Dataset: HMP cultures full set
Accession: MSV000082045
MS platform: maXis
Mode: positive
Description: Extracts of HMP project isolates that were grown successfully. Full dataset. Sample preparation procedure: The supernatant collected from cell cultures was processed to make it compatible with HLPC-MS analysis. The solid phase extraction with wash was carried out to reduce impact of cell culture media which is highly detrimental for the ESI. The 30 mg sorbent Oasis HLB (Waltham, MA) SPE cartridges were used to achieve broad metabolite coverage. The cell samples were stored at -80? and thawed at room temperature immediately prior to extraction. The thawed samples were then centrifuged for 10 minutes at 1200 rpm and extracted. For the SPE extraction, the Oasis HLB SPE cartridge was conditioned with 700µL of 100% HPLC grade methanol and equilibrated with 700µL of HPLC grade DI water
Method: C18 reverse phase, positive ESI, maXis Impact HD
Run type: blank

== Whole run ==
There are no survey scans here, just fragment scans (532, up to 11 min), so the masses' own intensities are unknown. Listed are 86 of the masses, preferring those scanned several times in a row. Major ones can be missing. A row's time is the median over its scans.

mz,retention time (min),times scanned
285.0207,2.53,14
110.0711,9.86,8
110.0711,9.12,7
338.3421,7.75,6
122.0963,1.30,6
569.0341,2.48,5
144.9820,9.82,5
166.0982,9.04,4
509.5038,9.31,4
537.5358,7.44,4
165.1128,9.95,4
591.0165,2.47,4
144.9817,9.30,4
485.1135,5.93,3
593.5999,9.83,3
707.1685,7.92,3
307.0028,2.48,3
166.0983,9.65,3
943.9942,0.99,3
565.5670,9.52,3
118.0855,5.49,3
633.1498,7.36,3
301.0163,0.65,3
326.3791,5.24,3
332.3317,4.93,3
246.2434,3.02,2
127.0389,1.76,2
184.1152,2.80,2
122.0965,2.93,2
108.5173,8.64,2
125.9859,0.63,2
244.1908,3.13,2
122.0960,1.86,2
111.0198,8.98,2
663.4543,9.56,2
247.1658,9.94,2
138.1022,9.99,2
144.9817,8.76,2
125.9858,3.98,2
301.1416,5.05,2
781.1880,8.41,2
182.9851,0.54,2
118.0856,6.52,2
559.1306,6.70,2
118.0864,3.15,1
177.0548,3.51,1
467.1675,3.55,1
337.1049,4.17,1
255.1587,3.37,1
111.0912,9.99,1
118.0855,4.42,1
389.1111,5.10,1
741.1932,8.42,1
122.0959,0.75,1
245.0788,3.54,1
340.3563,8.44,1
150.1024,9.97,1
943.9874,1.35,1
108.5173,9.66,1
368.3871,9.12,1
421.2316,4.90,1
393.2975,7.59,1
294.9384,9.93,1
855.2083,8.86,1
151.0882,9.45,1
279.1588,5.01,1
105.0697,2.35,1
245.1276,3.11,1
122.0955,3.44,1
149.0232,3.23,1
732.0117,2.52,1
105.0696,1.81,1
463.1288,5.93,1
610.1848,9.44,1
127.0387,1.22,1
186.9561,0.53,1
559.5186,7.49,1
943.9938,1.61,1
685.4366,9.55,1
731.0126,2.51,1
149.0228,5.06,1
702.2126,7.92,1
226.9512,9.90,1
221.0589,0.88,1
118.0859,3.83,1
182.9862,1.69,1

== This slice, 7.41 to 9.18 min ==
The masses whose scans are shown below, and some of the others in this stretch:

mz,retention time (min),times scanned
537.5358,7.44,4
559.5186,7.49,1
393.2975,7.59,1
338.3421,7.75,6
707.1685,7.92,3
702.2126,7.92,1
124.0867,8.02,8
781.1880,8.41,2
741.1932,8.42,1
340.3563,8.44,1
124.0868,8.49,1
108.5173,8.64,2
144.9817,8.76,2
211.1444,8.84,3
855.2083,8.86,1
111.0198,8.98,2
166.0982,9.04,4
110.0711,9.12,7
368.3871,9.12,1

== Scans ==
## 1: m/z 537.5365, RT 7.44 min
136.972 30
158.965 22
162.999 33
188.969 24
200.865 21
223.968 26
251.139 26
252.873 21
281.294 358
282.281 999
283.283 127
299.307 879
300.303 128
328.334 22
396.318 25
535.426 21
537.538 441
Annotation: Ion formula C34H69N2O2+; adduct and structure open. Estimated probability 0.98. Class: Fatty Acyls. A better scan would help confirm this.
Fragment ions:
- m/z 281.294 C18H37N2+
- m/z 299.307 C18H39N2O+
- m/z 537.538 precursor

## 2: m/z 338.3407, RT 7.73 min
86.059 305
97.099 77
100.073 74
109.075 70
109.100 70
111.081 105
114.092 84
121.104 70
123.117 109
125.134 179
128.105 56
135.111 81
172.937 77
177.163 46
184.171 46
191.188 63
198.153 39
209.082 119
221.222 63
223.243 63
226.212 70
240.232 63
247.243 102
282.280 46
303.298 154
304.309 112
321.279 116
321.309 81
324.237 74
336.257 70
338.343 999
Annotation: Probably FA 22:1 amide, C22H43NO, as [M+H]+.

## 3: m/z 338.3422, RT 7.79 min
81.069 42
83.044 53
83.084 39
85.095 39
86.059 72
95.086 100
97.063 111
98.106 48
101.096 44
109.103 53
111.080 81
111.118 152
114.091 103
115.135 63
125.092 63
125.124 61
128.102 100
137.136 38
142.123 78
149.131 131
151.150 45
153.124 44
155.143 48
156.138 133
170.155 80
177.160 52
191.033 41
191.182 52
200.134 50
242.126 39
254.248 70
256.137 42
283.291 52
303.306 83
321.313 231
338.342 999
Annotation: Tentatively the lipid FA 22:1 amide (C22H43NO, [M+H]+). Estimated probability 0.69.
Fragment ions:
- m/z 81.069 C6H9+
- m/z 83.084 C6H11+
- m/z 86.059 C4H8NO+
- m/z 95.086 C7H11+
- m/z 97.063 C6H9O+
- m/z 101.096 C6H13O+
- m/z 111.080 C7H11O+
- m/z 111.118 C8H15+
- m/z 114.091 C6H12NO+
- m/z 142.123 C8H16NO+ loss of C14H28
- m/z 155.143 C10H19O+ loss of C12H25N
- m/z 156.138 C9H18NO+ loss of C13H26
- m/z 254.248 C16H32NO+ loss of C6H12
- m/z 303.306 C22H39+ loss of H2O + NH3
- m/z 321.313 C22H41O+ loss of NH3
- m/z 338.342 precursor

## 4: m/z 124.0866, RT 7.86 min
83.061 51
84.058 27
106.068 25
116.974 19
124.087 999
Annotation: Ion formula C6H10N3+; adduct and structure open.

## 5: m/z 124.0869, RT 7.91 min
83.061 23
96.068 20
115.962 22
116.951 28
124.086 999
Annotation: Ion formula C6H10N3+; adduct and structure open.

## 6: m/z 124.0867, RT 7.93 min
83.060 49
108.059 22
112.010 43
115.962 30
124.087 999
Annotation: Ion formula C6H10N3+; adduct and structure open.

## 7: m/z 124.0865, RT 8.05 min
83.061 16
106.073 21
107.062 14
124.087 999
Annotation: Ion formula C6H10N3+; adduct and structure open.

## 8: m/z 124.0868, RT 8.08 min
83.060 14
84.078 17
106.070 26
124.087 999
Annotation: Best ion formula, uncertain: C6H10N3+.

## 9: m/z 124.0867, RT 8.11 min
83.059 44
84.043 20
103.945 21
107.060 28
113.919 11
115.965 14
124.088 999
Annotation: Ion formula C6H10N3+; adduct and structure open. A better scan would help confirm this.

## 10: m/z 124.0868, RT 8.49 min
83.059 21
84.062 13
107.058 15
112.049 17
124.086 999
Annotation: Ion formula C6H10N3+; adduct and structure open.

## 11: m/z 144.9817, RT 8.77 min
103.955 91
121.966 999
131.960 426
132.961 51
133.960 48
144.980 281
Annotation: Reads as inorganic or metal-containing ion. Estimated probability 0.80.

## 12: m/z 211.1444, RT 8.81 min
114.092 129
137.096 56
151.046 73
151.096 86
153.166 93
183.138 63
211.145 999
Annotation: Likely formula C11H18N2O2 ([M+H]+, ion C11H19N2O2+).

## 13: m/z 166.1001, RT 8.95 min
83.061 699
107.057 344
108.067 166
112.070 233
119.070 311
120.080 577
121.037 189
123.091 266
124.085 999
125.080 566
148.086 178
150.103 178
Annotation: Fragments with one fitting formula: 83.061 C4H7N2+. No formula scored well. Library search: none.

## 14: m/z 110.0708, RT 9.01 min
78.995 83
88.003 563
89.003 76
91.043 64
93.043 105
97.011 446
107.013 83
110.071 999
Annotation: Ion formula C5H8N3+; adduct and structure open. A better scan would help confirm this.

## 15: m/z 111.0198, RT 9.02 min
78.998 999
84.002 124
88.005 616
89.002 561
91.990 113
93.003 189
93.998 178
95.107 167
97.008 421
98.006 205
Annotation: Best ion formula, uncertain: C2H8O3P+. A better scan would help confirm this. Some main peaks are unassigned, so the spectrum may be mixed.

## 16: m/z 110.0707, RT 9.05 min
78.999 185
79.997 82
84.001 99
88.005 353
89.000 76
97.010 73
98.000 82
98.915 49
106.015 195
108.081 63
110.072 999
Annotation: Ion formula C5H8N3+; adduct and structure open. A better scan would help confirm this.

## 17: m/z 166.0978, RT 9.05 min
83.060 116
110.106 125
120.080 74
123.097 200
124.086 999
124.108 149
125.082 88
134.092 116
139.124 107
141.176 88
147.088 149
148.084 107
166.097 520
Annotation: Likely formula C8H11N3O ([M+H]+, ion C8H12N3O+). A better scan would help confirm this. Estimated probability 0.79.
Fragment ions:
- m/z 83.060 C4H7N2+ loss of C4H5NO
- m/z 124.086 C6H10N3+ loss of C2H2O
- m/z 166.097 precursor

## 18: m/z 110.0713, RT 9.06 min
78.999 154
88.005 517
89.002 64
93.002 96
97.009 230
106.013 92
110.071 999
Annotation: Likely formula C5H7N3 ([M+H]+, ion C5H8N3+).

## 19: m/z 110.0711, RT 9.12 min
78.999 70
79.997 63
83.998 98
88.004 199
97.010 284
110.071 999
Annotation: Likely formula C5H7N3 ([M+H]+, ion C5H8N3+).

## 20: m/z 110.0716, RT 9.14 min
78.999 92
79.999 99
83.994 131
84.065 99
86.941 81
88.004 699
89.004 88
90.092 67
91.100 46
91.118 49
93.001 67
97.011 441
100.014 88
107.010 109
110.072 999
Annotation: Best ion formula, uncertain: C5H8N3+. A better scan would help confirm this.

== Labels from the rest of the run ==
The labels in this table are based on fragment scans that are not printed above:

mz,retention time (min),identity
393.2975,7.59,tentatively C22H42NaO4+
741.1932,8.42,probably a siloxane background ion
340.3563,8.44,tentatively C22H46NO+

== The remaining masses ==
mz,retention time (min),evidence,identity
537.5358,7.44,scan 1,probably C34H69N2O2+
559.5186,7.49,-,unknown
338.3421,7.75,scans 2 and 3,"likely FA 22:1 amide, C22H43NO [M+H]+, usually a lab contaminant"
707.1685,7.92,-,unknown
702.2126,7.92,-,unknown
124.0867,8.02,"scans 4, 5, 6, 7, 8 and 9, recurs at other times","probably C6H10N3+ (perhaps background, or a peak's tail)"
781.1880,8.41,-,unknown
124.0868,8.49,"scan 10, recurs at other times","probably C6H10N3+ (perhaps background, or a peak's tail)"
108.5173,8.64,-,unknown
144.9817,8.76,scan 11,probably an inorganic or metal-containing ion
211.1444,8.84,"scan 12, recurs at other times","probably C11H18N2O2 [M+H]+ (perhaps background, or a peak's tail)"
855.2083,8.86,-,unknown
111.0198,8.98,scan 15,tentatively C2H8O3P+ (the spectrum may be mixed)
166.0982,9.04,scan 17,probably C8H11N3O [M+H]+
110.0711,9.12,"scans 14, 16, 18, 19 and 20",probably C5H7N3 [M+H]+
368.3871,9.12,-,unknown